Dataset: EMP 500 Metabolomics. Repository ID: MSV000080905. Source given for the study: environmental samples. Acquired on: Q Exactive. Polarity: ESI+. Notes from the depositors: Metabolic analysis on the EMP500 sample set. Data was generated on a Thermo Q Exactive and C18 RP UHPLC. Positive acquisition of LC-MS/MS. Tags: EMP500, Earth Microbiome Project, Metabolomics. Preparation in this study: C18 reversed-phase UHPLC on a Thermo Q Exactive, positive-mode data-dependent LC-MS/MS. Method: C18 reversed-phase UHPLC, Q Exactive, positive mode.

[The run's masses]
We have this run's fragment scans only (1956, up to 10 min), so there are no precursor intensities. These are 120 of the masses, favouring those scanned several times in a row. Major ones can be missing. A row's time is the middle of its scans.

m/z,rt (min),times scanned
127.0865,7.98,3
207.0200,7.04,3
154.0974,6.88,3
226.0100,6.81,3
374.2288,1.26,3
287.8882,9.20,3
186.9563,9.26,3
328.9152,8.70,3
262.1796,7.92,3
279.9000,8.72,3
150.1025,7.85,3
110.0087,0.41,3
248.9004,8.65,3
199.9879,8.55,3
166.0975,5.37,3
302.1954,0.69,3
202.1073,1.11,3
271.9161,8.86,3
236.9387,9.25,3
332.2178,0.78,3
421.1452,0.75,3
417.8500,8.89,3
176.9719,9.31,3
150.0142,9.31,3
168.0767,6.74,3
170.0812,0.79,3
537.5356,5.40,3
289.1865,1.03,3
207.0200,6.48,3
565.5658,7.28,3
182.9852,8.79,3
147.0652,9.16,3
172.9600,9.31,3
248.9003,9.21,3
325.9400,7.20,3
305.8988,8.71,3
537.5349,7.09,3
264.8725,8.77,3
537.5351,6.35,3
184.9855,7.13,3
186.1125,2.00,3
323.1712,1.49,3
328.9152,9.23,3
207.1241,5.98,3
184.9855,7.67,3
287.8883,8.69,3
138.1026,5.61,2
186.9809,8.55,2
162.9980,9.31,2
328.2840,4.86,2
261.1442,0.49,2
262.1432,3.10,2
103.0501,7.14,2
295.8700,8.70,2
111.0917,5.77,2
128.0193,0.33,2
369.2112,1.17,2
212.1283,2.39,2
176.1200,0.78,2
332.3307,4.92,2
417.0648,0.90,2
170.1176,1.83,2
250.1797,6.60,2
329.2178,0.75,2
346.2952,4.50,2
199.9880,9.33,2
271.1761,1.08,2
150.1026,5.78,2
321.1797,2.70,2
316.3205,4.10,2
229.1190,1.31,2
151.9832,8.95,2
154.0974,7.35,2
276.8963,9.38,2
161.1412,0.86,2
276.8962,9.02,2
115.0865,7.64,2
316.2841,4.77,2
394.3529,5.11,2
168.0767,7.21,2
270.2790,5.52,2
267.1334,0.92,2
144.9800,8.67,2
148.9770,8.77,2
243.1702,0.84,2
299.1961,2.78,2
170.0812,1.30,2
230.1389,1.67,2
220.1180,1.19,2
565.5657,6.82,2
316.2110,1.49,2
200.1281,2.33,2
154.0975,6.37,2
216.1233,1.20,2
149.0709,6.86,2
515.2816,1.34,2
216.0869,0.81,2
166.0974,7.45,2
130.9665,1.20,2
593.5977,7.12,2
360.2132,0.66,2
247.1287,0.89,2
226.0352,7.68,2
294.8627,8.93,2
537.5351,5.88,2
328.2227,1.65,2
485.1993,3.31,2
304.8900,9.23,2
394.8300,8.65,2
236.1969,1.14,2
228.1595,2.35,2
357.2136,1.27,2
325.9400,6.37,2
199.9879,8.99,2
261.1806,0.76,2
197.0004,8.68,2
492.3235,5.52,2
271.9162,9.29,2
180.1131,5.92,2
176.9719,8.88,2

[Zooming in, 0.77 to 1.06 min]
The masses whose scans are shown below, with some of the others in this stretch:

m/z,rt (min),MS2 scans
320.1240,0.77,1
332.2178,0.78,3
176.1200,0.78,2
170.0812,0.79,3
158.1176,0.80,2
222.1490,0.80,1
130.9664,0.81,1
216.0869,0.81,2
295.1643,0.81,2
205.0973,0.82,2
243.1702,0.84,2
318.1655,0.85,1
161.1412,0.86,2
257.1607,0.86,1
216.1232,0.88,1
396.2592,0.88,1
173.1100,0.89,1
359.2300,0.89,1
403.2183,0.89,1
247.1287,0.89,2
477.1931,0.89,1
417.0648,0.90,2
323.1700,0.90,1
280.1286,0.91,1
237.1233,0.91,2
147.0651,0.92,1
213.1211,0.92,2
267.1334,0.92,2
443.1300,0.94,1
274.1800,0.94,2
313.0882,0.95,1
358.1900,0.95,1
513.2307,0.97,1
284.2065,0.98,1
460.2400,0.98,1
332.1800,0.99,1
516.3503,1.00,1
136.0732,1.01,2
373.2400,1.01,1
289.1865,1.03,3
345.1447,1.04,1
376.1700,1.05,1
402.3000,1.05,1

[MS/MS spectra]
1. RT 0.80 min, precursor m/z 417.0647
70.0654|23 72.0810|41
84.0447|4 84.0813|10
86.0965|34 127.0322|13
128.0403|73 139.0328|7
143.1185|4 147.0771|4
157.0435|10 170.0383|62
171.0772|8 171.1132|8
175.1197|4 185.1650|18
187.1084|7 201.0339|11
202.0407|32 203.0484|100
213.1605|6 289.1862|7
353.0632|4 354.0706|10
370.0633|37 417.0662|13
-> Small ions: 171.1132 C8H15N2O2+, 86.0965 C5H12N+, 84.0813 C5H10N+, 72.0810 C4H10N+, 70.0654 C4H8N+. No formula scored well. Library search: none.

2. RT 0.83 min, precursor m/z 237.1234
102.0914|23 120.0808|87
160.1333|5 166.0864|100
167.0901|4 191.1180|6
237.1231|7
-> Ion C12H17N2O3+, likely [M+H]+ of C12H16N2O3; structure open. Likely class: Carboxylic acids and derivatives.
Candidates for C12H16N2O3 [M+H]+, with the chance of each:
  Ala-phe, CC(N)C(=O)NC(Cc1ccccc1)C(=O)O (0.30)
  other (0.70)
Peaks:
  102.0914 C5H12NO+
  120.0808 C8H10N+
  166.0864 C9H12NO2+ (C3H5NO lost)
  191.1180 C11H15N2O+ (CH2O2 lost)
  237.1231 C12H17N2O3+ (precursor)

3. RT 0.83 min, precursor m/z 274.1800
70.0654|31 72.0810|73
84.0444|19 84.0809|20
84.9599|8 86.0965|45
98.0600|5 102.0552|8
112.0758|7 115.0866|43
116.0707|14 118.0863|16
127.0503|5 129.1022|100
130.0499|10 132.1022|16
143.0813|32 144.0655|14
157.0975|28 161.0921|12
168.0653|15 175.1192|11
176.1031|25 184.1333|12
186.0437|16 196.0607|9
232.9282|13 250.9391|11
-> Small ions: 132.1022 C6H14NO2+, 118.0863 C5H12NO2+, 116.0707 C5H10NO2+, 112.0758 C6H10NO+, 102.0552 C4H8NO2+, 86.0965 C5H12N+, 84.0809 C5H10N+, 84.0444 C4H6NO+, 72.0810 C4H10N+, 70.0654 C4H8N+. No formula scored well. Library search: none.

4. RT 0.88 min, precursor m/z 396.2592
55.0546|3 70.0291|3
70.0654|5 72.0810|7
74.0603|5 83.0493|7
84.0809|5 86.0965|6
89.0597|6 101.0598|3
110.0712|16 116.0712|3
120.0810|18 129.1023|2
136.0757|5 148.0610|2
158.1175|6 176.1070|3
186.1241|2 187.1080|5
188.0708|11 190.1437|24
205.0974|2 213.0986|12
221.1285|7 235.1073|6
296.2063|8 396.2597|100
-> Small ions: 129.1023 C6H13N2O+, 120.0810 C8H10N+, 116.0712 C5H10NO2+, 110.0712 C5H8N3+, 101.0598 C5H9O2+, 89.0597 C4H9O2+, 86.0965 C5H12N+, 84.0809 C5H10N+, 83.0493 C5H7O+, 74.0603 C3H8NO+, 72.0810 C4H10N+, 70.0654 C4H8N+, 70.0291 C3H4NO+, 55.0546 C4H7+. No formula scored well. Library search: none.

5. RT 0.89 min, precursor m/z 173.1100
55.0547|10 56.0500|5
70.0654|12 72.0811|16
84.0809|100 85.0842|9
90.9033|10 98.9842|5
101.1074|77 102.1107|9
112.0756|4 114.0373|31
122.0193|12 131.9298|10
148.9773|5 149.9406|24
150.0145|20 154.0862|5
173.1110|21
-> Neutral losses: C3H9N to 114.0373. Small ions: 101.1074 C5H13N2+, 84.0809 C5H10N+, 72.0811 C4H10N+, 70.0654 C4H8N+, 56.0500 C3H6N+, 55.0547 C4H7+. Ranked ion formulas (unconfirmed): C8H17N2S+, score 0.17. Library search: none.

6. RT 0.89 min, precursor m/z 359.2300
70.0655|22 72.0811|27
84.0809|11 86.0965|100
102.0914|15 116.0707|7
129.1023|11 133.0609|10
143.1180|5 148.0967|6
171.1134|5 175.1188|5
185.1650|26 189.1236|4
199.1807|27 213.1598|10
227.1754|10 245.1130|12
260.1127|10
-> Ion C16H31N4O5+, likely [M+H]+ of C16H30N4O5; structure open.
Peaks:
  70.0655 C4H8N+
  72.0811 C4H10N+
  84.0809 C5H10N+
  86.0965 C5H12N+
  102.0914 C5H12NO+
  116.0707 C5H10NO2+
  129.1023 C6H13N2O+
  133.0609 C4H9N2O3+
  143.1180 C7H15N2O+
  148.0967 C6H14NO3+
  171.1134 C8H15N2O2+
  175.1188 C6H15N4O2+
  185.1650 C10H21N2O+
  189.1236 C8H17N2O3+
  199.1807 C11H23N2O+
  213.1598 C11H21N2O2+
  227.1754 C12H23N2O2+
  245.1130 C10H17N2O5+
  260.1127 C9H16N4O5+•

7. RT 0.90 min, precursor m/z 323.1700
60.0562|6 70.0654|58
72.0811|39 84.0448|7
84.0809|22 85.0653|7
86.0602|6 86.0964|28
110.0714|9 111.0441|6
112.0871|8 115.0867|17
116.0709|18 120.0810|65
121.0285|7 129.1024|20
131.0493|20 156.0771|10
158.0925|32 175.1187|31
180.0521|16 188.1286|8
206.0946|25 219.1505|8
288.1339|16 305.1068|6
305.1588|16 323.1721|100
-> Ion formula probably C15H23N4O4+.
Peaks:
  70.0654 C4H8N+
  72.0811 C4H10N+
  84.0448 C4H6NO+
  84.0809 C5H10N+
  85.0653 C5H9O+
  86.0602 C4H8NO+
  86.0964 C5H12N+
  110.0714 C5H8N3+
  111.0441 C6H7O2+
  112.0871 C5H10N3+
  115.0867 C5H11N2O+
  116.0709 C5H10NO2+
  120.0810 C8H10N+
  121.0285 C7H5O2+
  129.1024 C6H13N2O+
  131.0493 C9H7O+
  156.0771 C6H10N3O2+
  158.0925 C6H12N3O2+
  175.1187 C6H15N4O2+
  180.0521 C8H8N2O3+•
  188.1286 C9H18NO3+
  206.0946 C12H14O3+•
  219.1505 C13H19N2O+
  288.1339 C15H18N3O3+ (H2O + NH3 lost)
  323.1721 C15H23N4O4+ (precursor)

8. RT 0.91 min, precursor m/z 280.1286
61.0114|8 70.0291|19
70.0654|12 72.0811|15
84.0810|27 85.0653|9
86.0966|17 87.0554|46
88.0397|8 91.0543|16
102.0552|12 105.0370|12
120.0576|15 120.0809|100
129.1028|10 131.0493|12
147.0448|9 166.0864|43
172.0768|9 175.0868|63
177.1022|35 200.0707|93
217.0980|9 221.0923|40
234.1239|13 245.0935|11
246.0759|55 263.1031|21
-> Neutral formula C13H17N3O4 ([M+H]+); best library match asparaginyl-phenylalanine, SMILES NC(=O)CC(N)C(=O)NC(Cc1ccccc1)C(=O)O.
Peaks:
  70.0291 C3H4NO+
  70.0654 C4H8N+
  72.0811 C4H10N+
  84.0810 C5H10N+
  86.0966 C5H12N+
  87.0554 C3H7N2O+
  91.0543 C7H7+ benzyl/tropylium
  120.0809 C8H10N+ phenylalanine immonium
  131.0493 C9H7O+
  166.0864 C9H12NO2+
  175.0868 C10H11N2O+
  177.1022 C10H13N2O+
  200.0707 C12H10NO2+
  217.0980 C12H13N2O2+ (CH5NO2 lost)
  221.0923 C11H13N2O3+ (C2H5NO lost)
  234.1239 C12H16N3O2+ (CH2O2 lost)
  245.0935 C13H13N2O3+ (H2O + NH3 lost)
  263.1031 C13H15N2O4+ (NH3 lost)

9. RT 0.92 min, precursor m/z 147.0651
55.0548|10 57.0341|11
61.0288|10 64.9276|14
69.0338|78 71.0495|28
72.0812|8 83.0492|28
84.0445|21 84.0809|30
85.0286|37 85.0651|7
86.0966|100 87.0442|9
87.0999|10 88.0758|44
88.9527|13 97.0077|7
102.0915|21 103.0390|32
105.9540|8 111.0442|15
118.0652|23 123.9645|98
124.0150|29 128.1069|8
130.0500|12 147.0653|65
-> Neutral losses: 2 H2O to 111.0442, CH2O2 + H2O to 83.0492. Small ions: 103.0390 C4H7O3+, 87.0442 C4H7O2+, 85.0651 C5H9O+, 85.0286 C4H5O2+, 84.0809 C5H10N+, 84.0445 C4H6NO+, 83.0492 C5H7O+, 71.0495 C4H7O+, 69.0338 C4H5O+, 61.0288 C2H5O2+, 57.0341 C3H5O+, 55.0548 C4H7+. No formula scored well. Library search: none.

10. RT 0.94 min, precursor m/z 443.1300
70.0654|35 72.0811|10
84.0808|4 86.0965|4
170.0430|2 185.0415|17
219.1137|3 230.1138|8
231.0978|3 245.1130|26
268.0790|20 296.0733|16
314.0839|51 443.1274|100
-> Ranked ion formulas (unconfirmed): C18H23N2O11+, score 0.67. The first would be C18H22N2O11 as [M+H]+. If C18H23N2O11+: fragment formulas: 245.1130 C10H17N2O5+, 231.0978 C9H15N2O5+, 219.1137 C12H15N2O2+, 185.0415 C3H9N2O7+, 86.0965 C5H12N+, 84.0808 C5H10N+, 72.0811 C4H10N+, 70.0654 C4H8N+. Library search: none.

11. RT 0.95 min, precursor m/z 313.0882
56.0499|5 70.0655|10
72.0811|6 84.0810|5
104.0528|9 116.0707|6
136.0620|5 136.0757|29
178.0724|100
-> [M+H]+ of C10H12N6O6; best candidate, uncertain: Nc1ncnc2c1ncn2C1OC(CO[N+](=O)[O-])C(O)C1O.
Candidates for C10H12N6O6 [M+H]+, with the chance of each:
  Nc1ncnc2c1ncn2C1OC(CO[N+](=O)[O-])C(O)C1O (0.51)
  other (0.49)
Peaks:
  56.0499 C3H6N+
  70.0655 C4H8N+
  72.0811 C4H10N+
  84.0810 C5H10N+
  116.0707 C5H10NO2+
  136.0620 C5H6N5+
  178.0724 C7H8N5O+

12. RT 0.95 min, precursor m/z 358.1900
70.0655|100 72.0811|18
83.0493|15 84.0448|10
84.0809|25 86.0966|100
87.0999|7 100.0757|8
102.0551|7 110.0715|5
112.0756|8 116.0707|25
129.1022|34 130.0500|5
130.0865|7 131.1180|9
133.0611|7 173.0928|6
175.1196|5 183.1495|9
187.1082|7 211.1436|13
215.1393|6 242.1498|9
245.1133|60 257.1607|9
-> Small ions: 131.1180 C6H15N2O+, 130.0865 C6H12NO2+, 130.0500 C5H8NO3+, 116.0707 C5H10NO2+, 102.0551 C4H8NO2+, 100.0757 C5H10NO+, 86.0966 C5H12N+, 84.0809 C5H10N+, 84.0448 C4H6NO+, 83.0493 C5H7O+, 72.0811 C4H10N+, 70.0655 C4H8N+. No formula scored well. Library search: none.

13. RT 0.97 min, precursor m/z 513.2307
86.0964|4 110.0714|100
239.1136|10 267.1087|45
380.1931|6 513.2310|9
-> Ion C21H33N6O9+, likely [M+H]+ of C21H32N6O9; structure open. Likely class: Polypeptides.
Candidates for C21H32N6O9 [M+H]+, with the chance of each:
  CCC(C)C(NC(=O)C(CCC(=O)O)NC(=O)C(N)Cc1cnc[nH]1)C(=O)NC(CC(=O)O)C(=O)O (in silico) (0.11)
  CC(C)CC(NC(=O)C(CCC(=O)O)NC(=O)C(N)Cc1cnc[nH]1)C(=O)NC(CC(=O)O)C(=O)O (in silico) (0.04)
  other (0.85)
Peaks:
  86.0964 C5H12N+
  110.0714 C5H8N3+
  513.2310 C21H33N6O9+ (precursor)

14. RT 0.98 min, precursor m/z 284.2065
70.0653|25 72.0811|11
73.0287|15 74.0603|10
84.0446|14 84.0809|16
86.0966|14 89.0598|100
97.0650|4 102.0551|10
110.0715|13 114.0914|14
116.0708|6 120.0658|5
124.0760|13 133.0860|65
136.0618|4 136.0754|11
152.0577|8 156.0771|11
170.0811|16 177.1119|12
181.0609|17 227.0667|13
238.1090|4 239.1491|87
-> The ion is C12H30NO6+. A better scan would help confirm this.
Peaks:
  73.0287 C3H5O2+
  89.0598 C4H9O2+
  97.0650 C6H9O+
  133.0860 C6H13O3+
  239.1491 C10H23O6+ (C2H7N lost)

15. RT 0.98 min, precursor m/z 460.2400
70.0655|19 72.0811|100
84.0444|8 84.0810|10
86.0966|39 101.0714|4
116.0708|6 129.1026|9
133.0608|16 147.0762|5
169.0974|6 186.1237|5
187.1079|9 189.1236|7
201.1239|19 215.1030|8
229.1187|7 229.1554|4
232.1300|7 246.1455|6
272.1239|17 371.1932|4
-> Ion C19H34N5O8+, likely [M+H]+ of C19H33N5O8; structure open.
Peaks:
  70.0655 C4H8N+
  72.0811 C4H10N+
  84.0444 C4H6NO+
  84.0810 C5H10N+
  86.0966 C5H12N+
  101.0714 C4H9N2O+
  116.0708 C5H10NO2+
  129.1026 C6H13N2O+
  133.0608 C4H9N2O3+
  147.0762 C5H11N2O3+
  169.0974 C8H13N2O2+
  186.1237 C8H16N3O2+
  187.1079 C8H15N2O3+
  189.1236 C8H17N2O3+
  201.1239 C9H17N2O3+
  215.1030 C9H15N2O4+
  229.1187 C10H17N2O4+
  229.1554 C11H21N2O3+
  232.1300 C9H18N3O4+
  246.1455 C10H20N3O4+
  272.1239 C11H18N3O5+
  371.1932 C16H27N4O6+ (C3H7NO2 lost)

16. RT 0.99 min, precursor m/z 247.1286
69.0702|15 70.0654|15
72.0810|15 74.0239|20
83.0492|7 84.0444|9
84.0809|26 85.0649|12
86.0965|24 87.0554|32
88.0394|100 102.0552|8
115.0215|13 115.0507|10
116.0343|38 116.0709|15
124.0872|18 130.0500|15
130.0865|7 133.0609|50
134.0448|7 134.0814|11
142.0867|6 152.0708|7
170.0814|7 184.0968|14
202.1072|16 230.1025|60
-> Ion C10H19N2O5+, likely [M+H]+ of C10H18N2O5; structure open.
Peaks:
  69.0702 C5H9+
  70.0654 C4H8N+
  72.0810 C4H10N+
  74.0239 C2H4NO2+
  83.0492 C5H7O+
  84.0444 C4H6NO+
  84.0809 C5H10N+
  85.0649 C5H9O+
  86.0965 C5H12N+
  87.0554 C3H7N2O+
  88.0394 C3H6NO2+
  102.0552 C4H8NO2+
  115.0507 C4H7N2O2+
  116.0343 C4H6NO3+
  116.0709 C5H10NO2+
  130.0500 C5H8NO3+
  130.0865 C6H12NO2+
  133.0609 C4H9N2O3+
  134.0448 C4H8NO4+
  134.0814 C5H12NO3+
  142.0867 C7H12NO2+
  152.0708 C8H10NO2+
  170.0814 C8H12NO3+ (C2H7NO2 lost)
  184.0968 C9H14NO3+ (CH5NO2 lost)
  202.1072 C9H16NO4+ (CH3NO lost)
  230.1025 C10H16NO5+ (NH3 lost)

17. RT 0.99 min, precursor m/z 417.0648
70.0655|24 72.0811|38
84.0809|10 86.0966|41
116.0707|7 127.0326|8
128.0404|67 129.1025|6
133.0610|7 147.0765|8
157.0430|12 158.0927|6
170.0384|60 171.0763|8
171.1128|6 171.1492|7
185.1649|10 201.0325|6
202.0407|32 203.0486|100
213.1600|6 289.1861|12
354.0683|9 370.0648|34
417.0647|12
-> Small ions: 171.0763 C7H11N2O3+, 147.0765 C5H11N2O3+, 129.1025 C6H13N2O+, 116.0707 C5H10NO2+, 86.0966 C5H12N+, 84.0809 C5H10N+, 72.0811 C4H10N+, 70.0655 C4H8N+. Ranked ion formulas (unconfirmed): C21H13N4O4S+, score 0.11. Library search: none.

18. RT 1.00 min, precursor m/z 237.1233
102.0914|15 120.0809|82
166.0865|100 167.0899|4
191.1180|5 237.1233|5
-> Ion C12H17N2O3+, likely [M+H]+ of C12H16N2O3; structure open.
Candidates for C12H16N2O3 [M+H]+, with the chance of each:
  Ala-phe, CC(N)C(=O)NC(Cc1ccccc1)C(=O)O (0.30)
  other (0.70)
Peaks:
  102.0914 C5H12NO+
  120.0809 C8H10N+
  166.0865 C9H12NO2+ (C3H5NO lost)
  191.1180 C11H15N2O+ (CH2O2 lost)
  237.1233 C12H17N2O3+ (precursor)

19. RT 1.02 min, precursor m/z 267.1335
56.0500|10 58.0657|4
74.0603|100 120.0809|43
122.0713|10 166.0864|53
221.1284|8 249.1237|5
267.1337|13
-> [M+H]+, C13H18N2O4, CC(O)C(N)C(=O)NC(Cc1ccccc1)C(=O)O, H-Thr-Phe-OH [level 2].
Peaks:
  56.0500 C3H6N+
  58.0657 C3H8N+
  74.0603 C3H8NO+
  120.0809 C8H10N+ phenylalanine immonium
  166.0864 C9H12NO2+
  221.1284 C12H17N2O2+ (CH2O2 lost)
  249.1237 C13H17N2O3+ (H2O lost)
  267.1337 C13H19N2O4+ (precursor)

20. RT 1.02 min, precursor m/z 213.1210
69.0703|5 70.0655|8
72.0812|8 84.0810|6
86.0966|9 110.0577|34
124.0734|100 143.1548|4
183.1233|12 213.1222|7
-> The ion is C8H18N2NaO3+. This ion alone may not settle the call.
Peaks:
  69.0703 C5H9+
  70.0655 C4H8N+
  72.0812 C4H10N+
  84.0810 C5H10N+
  86.0966 C5H12N+
  110.0577 C4H9NNaO+
  124.0734 C5H11NNaO+ (C3H7NO2 lost)
  213.1222 C8H18N2NaO3+ (precursor)

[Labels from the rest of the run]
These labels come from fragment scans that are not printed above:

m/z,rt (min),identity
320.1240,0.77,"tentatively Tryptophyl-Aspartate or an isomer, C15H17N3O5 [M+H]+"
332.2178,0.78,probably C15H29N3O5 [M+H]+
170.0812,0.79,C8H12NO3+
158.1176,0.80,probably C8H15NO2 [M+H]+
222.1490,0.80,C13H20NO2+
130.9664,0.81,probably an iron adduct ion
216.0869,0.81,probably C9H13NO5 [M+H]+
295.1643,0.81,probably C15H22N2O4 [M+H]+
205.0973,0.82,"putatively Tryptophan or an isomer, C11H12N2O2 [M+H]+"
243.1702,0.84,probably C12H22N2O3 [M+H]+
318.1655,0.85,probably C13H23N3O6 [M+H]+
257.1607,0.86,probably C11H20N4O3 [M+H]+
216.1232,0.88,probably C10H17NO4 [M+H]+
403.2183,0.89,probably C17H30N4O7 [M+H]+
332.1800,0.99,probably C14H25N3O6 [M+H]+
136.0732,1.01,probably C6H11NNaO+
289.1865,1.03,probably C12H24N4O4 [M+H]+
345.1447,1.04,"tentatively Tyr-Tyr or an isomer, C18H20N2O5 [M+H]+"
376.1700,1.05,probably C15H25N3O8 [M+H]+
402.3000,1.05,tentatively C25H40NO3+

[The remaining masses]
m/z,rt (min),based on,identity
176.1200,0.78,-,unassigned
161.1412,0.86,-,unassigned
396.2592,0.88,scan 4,unassigned
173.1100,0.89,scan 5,unassigned
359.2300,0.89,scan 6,probably C16H30N4O5 [M+H]+
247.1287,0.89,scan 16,probably C10H18N2O5 [M+H]+
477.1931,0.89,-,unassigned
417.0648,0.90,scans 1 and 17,unassigned
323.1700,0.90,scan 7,tentatively C15H23N4O4+
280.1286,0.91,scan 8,"putatively asparaginyl-phenylalanine, C13H17N3O4 [M+H]+"
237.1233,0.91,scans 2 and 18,probably C12H16N2O3 [M+H]+
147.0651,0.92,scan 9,unassigned
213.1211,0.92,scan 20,probably C8H18N2NaO3+
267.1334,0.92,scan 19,"putatively H-Thr-Phe-OH, C13H18N2O4 [M+H]+"
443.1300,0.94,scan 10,unassigned
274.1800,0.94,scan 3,unassigned
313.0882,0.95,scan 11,"tentatively Nc1ncnc2c1ncn2C1OC(CO[N+](=O)[O-])C(O)C1O, C10H12N6O6 [M+H]+"
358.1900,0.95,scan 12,unassigned
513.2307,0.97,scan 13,probably C21H32N6O9 [M+H]+
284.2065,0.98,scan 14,probably C12H30NO6+
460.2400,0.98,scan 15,probably C19H33N5O8 [M+H]+
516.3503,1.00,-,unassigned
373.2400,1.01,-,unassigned